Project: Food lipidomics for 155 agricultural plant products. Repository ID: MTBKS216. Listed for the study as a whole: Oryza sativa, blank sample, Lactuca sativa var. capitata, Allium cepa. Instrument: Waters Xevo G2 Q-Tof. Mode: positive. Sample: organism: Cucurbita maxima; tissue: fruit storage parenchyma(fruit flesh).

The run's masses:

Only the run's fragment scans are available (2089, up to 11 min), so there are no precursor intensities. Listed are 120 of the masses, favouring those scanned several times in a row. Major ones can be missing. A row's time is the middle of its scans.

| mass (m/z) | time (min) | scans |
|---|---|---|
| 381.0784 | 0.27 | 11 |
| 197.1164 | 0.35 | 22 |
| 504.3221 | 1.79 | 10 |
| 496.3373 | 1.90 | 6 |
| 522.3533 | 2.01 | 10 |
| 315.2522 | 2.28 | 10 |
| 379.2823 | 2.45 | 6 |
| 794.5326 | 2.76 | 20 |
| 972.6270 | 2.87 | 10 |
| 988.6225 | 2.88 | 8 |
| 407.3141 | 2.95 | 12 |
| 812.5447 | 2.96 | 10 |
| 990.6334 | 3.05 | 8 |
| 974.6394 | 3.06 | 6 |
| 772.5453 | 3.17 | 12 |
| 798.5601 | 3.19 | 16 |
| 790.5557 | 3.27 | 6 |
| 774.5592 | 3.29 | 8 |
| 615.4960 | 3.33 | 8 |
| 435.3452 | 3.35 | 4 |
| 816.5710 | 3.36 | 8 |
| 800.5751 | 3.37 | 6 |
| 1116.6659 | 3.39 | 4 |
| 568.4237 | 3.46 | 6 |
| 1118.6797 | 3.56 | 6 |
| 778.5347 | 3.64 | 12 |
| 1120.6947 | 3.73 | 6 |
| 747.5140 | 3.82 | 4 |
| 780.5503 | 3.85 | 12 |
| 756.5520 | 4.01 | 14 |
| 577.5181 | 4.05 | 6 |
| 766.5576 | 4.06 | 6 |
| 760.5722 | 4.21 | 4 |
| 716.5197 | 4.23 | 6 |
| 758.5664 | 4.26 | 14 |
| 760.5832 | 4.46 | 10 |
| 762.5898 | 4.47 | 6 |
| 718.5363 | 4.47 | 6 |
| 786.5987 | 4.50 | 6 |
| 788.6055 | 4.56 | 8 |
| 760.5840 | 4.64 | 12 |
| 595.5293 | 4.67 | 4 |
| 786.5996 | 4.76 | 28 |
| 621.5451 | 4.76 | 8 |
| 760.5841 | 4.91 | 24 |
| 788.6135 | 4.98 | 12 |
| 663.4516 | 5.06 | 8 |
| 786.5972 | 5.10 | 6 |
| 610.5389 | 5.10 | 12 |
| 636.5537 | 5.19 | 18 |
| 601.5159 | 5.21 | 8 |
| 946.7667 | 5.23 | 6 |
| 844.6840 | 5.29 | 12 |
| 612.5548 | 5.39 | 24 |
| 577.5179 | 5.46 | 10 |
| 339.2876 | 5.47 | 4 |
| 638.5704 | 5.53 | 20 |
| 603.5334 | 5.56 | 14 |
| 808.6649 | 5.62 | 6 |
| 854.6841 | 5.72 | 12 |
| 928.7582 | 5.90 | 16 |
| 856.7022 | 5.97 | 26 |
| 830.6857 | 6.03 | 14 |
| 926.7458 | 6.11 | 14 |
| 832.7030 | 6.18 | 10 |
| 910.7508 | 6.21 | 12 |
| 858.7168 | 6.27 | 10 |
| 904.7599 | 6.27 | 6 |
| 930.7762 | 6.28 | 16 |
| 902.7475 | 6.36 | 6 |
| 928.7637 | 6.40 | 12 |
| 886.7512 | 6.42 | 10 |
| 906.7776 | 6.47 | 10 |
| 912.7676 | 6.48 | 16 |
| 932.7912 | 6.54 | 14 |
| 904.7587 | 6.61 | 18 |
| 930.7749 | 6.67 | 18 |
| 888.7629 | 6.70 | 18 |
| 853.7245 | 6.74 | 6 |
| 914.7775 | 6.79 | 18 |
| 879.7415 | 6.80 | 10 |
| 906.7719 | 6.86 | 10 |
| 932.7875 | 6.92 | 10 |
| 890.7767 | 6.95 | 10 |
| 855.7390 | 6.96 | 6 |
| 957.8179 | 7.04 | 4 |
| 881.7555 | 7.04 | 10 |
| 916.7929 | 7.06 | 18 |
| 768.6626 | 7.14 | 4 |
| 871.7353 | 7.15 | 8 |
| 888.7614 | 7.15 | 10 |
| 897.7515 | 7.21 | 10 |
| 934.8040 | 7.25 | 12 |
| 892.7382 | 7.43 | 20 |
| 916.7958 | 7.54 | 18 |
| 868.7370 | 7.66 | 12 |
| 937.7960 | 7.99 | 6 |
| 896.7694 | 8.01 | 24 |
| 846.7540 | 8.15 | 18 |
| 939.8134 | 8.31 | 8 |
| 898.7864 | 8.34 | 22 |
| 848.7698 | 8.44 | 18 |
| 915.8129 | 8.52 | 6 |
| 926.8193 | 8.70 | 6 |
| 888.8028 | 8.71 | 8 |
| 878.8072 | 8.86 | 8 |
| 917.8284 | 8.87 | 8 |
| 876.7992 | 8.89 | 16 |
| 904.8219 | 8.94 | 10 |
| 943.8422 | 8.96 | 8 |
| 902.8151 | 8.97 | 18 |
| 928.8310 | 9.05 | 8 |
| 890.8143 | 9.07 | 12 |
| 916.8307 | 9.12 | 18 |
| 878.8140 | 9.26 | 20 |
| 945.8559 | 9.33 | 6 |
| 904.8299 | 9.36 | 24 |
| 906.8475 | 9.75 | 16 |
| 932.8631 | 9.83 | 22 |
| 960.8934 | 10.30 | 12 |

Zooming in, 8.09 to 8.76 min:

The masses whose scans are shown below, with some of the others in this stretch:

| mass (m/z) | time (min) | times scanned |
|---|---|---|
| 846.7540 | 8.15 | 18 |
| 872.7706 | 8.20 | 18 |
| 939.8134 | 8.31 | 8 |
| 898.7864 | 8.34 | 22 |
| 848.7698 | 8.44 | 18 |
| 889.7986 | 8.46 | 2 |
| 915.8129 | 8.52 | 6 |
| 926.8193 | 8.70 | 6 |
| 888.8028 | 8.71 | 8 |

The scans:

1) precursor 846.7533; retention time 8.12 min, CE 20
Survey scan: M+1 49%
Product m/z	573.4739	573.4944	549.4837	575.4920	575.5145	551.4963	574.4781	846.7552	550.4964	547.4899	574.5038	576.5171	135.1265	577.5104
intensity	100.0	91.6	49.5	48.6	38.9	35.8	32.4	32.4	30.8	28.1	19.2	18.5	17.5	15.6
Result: Fragments: 574.5038 C33H68NO6+, 547.4899 C32H67O6+. The ion is C53H100NO6+. Confidence 0.96.

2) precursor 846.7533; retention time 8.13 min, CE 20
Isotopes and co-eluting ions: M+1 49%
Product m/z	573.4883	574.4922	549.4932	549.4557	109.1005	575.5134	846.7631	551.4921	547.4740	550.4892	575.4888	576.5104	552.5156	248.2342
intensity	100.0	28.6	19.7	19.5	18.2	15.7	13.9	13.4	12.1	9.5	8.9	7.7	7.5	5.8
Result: Peaks explained: 573.4883 C37H65O4+, 109.1005 C8H13+. Likely formula C53H96O6 ([M+NH4]+, ion C53H100NO6+). Confidence 0.98.

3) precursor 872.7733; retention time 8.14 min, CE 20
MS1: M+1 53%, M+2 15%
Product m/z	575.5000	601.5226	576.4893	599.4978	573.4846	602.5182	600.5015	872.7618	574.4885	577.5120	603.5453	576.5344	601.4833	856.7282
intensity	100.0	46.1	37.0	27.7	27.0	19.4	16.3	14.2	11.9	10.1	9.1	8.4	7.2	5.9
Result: Assigned product ions: 601.5226 C39H69O4+, 575.5000 C37H67O4+. triacylglycerol; TG 52:4; C55H98O6; [M+NH4]+.

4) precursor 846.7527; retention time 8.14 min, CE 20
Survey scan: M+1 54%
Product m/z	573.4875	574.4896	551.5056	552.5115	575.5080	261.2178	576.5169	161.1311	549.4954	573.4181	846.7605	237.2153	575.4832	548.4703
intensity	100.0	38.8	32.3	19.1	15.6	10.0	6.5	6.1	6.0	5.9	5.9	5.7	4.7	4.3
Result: Level 3: TG 50:3 | C53H96O6 | [M+NH4]+.

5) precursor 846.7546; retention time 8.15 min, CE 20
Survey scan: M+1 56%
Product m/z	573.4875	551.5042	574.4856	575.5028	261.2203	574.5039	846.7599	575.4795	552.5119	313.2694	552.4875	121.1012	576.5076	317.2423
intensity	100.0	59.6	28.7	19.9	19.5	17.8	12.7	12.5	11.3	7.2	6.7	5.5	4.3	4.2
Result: The ion is C53H100NO6+. Confidence 1.00. Likely class: Glycerolipids.

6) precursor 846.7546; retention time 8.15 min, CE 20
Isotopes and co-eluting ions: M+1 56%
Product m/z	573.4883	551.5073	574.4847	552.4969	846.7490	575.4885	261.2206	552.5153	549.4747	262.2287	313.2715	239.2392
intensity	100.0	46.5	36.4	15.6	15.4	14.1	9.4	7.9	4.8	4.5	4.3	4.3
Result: The ion is C53H100NO6+. Confidence 1.00. Likely class: Glycerolipids.

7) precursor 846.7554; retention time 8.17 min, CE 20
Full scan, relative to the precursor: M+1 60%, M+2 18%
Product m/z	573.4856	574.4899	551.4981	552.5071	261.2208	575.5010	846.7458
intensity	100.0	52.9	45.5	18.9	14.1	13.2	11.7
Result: Fragments: 575.5010 C37H67O4+, 573.4856 C37H65O4+, 261.2208 C18H29O+. [M+NH4]+ of TG 50:3, C53H96O6 (rule-based lipid annotation).

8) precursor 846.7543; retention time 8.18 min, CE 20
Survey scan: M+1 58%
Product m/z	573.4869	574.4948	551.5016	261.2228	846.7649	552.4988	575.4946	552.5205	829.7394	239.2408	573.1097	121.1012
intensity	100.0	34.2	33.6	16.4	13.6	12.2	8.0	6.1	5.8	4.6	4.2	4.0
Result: Level 3: TG 50:3 | C53H96O6 | [M+NH4]+.

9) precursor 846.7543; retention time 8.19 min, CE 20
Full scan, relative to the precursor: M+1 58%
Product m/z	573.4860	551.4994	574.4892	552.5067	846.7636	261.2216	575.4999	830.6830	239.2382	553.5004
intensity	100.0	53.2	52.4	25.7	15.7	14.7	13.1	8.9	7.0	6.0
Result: triacylglycerol; TG 50:3; C53H96O6; [M+NH4]+.

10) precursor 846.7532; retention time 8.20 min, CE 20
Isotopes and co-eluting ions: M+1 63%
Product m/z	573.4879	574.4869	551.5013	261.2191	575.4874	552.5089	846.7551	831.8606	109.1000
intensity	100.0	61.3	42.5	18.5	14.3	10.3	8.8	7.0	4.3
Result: Fragments: 574.4869 C36H64NO4+, 573.4879 C37H65O4+, 551.5013 C35H67O4+. The ion is C53H100NO6+. Confidence 1.00.

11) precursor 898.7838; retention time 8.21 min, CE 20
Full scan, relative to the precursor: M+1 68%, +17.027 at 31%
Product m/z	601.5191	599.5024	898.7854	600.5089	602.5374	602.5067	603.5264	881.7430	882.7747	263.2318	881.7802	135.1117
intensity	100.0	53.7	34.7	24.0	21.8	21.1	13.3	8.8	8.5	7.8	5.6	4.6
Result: The ion is C57H104NO6+. Confidence 0.99. Likely class: Glycerolipids.

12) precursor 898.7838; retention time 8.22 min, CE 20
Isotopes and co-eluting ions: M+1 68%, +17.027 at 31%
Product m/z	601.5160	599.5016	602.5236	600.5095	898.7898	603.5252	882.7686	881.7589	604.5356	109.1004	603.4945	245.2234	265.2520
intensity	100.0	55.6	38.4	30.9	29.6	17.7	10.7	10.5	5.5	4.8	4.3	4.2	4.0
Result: Level 3: TG 54:5 | C57H100O6 | [M+NH4]+.

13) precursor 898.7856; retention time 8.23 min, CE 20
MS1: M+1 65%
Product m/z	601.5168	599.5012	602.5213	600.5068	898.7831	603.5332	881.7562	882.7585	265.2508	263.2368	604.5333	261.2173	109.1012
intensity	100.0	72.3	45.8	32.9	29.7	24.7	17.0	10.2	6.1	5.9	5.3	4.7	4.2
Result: Peaks explained: 882.7585 C56H100NO6+, 881.7562 C57H101O6+, 603.5332 C39H71O4+, 601.5168 C39H69O4+, 599.5012 C39H67O4+, 265.2508 C18H33O+. Lipid: TG 54:5 (C57H100O6, [M+NH4]+).

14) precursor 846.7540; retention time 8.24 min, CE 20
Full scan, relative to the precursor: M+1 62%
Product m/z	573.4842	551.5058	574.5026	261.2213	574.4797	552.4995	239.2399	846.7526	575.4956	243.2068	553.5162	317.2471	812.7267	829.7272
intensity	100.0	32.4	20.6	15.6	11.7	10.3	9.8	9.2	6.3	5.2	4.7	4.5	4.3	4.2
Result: The ion is C53H100NO6+. Confidence 1.00.

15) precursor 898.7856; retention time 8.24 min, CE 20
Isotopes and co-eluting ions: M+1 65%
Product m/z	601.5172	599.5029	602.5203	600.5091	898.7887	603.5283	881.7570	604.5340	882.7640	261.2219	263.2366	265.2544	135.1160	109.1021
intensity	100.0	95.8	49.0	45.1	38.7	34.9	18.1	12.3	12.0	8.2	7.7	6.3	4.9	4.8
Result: Level 3: TG 54:5 | C57H100O6 | [M+NH4]+.

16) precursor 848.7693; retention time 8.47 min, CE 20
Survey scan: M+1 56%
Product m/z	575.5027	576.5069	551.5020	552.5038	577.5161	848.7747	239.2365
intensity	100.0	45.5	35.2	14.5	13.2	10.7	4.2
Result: Lipid: TG 50:2 (C53H98O6, [M+NH4]+). Sum composition; the individual chains are not resolved.

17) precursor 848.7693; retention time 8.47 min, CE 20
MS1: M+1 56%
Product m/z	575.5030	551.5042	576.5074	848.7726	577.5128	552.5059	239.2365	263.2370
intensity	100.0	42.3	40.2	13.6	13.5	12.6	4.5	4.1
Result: Peaks explained: 575.5030 C37H67O4+, 551.5042 C35H67O4+, 239.2365 C16H31O+. triacylglycerol; TG 50:2; C53H98O6; [M+NH4]+.

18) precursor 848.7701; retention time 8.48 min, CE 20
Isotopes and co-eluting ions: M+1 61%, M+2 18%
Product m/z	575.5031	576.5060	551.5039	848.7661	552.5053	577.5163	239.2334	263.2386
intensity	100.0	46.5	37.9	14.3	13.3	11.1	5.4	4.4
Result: [M+NH4]+ of TG 50:2, C53H98O6 (rule-based lipid annotation).

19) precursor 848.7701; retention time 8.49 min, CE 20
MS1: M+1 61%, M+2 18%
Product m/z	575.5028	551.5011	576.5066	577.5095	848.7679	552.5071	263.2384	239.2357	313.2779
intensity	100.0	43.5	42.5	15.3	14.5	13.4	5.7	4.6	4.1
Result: Assigned product ions: 575.5028 C37H67O4+, 551.5011 C35H67O4+, 263.2384 C18H31O+, 239.2357 C16H31O+. triacylglycerol; TG 50:2; C53H98O6; [M+NH4]+.

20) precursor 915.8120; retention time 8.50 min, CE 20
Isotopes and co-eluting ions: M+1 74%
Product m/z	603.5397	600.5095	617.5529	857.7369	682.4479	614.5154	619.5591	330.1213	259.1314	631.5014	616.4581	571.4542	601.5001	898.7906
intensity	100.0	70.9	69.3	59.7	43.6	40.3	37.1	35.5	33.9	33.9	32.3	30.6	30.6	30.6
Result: The ion is C57H107N2O6+. This ion alone may not settle the call. Confidence 0.93.

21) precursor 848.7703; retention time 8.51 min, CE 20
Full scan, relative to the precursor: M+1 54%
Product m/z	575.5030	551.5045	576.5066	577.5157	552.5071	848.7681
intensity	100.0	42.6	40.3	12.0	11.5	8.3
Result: Level 3: TG 50:2 | C53H98O6 | [M+NH4]+. Only the total of carbons and double bonds is known.

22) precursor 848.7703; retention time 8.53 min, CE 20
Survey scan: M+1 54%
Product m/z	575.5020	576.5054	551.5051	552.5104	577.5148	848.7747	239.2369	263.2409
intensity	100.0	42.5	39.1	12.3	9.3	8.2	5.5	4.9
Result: Fragment formulas: 575.5020 C37H67O4+, 551.5051 C35H67O4+. triacylglycerol; TG 50:2; C53H98O6; [M+NH4]+.

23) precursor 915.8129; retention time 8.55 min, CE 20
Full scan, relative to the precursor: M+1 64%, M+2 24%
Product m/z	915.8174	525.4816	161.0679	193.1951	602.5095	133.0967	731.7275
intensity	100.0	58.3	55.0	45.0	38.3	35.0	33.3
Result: The ion is C57H107N2O6+. This ion alone may not settle the call. Confidence 0.93.

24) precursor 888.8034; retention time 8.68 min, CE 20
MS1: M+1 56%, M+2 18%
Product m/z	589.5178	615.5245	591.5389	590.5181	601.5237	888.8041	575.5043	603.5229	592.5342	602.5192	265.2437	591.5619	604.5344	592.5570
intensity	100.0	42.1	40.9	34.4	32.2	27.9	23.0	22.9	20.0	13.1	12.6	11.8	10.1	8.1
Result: Peaks explained: 590.5181 C37H68NO4+, 589.5178 C38H69O4+, 575.5043 C37H67O4+. The ion is C56H106NO6+. Confidence 1.00. Likely class: Glycerolipids.

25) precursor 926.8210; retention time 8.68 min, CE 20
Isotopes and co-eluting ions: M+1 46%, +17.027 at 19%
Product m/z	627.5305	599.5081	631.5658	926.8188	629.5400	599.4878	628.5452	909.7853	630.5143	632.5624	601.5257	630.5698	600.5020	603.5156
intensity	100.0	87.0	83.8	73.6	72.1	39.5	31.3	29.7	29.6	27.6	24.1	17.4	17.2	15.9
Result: Fragment formulas: 909.7853 C59H105O6+, 632.5624 C40H74NO4+, 631.5658 C41H75O4+, 627.5305 C41H71O4+. The ion is C59H108NO6+. Confidence 1.00. Likely class: Glycerolipids.

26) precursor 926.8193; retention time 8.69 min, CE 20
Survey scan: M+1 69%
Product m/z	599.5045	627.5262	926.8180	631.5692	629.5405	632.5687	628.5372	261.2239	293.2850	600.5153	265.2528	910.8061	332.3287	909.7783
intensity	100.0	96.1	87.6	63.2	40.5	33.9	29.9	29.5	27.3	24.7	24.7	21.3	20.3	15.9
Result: Peaks explained: 631.5692 C41H75O4+, 599.5045 C39H67O4+, 293.2850 C20H37O+, 265.2528 C18H33O+. The ion is C59H108NO6+. Confidence 1.00. Likely class: Glycerolipids.

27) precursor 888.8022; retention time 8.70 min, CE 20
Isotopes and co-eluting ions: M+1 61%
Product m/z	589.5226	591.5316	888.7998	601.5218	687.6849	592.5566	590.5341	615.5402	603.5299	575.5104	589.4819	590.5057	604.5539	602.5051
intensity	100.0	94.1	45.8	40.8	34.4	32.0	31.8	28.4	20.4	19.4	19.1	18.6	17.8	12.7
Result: Assigned ions: 604.5539 C35H74NO6+, 601.5218 C39H69O4+, 591.5316 C38H71O4+, 590.5341 C34H72NO6+, 589.5226 C38H69O4+, 589.4819 C37H65O5+. The ion is C56H106NO6+. Confidence 0.95.

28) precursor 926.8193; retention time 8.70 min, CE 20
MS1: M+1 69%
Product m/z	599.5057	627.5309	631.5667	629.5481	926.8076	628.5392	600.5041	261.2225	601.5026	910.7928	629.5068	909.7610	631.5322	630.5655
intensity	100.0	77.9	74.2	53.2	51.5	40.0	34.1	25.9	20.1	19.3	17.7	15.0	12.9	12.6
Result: The ion is C59H108NO6+. Confidence 1.00. Likely class: Glycerolipids.

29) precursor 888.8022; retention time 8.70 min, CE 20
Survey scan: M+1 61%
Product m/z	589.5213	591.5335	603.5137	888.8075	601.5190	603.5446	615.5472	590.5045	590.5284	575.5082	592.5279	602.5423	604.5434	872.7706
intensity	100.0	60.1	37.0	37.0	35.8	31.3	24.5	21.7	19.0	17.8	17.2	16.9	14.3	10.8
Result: The ion is C56H106NO6+. Confidence 0.96.

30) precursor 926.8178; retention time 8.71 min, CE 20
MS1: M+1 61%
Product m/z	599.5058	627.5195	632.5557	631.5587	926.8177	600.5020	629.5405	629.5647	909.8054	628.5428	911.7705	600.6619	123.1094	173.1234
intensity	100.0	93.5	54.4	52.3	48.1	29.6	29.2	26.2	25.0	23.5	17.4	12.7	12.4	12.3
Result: Fragment formulas: 600.5020 C38H66NO4+, 599.5058 C39H67O4+. The ion is C59H108NO6+. Confidence 0.95. Likely class: Glycerolipids.

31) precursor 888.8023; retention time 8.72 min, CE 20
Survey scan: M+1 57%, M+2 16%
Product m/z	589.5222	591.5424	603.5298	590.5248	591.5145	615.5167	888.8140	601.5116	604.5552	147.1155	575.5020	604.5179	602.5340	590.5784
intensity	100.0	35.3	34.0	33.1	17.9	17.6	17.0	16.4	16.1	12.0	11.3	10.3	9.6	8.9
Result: Lipid: TG 53:3 (C56H102O6, [M+NH4]+).

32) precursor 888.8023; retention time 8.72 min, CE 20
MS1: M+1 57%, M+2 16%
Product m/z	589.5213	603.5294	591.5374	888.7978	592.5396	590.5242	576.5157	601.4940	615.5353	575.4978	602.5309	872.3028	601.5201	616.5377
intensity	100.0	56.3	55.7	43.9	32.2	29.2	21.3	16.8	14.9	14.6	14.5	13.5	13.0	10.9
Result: triacylglycerol; TG 53:3; C56H102O6; [M+NH4]+.

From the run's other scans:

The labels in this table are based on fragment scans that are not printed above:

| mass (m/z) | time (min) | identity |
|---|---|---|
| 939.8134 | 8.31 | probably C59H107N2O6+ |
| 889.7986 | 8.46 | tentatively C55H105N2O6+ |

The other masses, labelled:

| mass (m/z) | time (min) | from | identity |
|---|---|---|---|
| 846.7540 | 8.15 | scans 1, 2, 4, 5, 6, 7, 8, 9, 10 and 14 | TG 50:3, C53H96O6 [M+NH4]+ |
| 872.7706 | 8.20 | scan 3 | TG 52:4, C55H98O6 [M+NH4]+ |
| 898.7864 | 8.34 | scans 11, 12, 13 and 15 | TG 54:5, C57H100O6 [M+NH4]+ |
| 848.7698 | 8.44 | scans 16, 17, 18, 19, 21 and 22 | TG 50:2, C53H98O6 [M+NH4]+ |
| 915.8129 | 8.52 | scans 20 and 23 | probably C57H107N2O6+ |
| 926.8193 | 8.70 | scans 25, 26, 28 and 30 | C59H108NO6+ |
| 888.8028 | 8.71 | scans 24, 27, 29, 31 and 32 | TG 53:3, C56H102O6 [M+NH4]+ |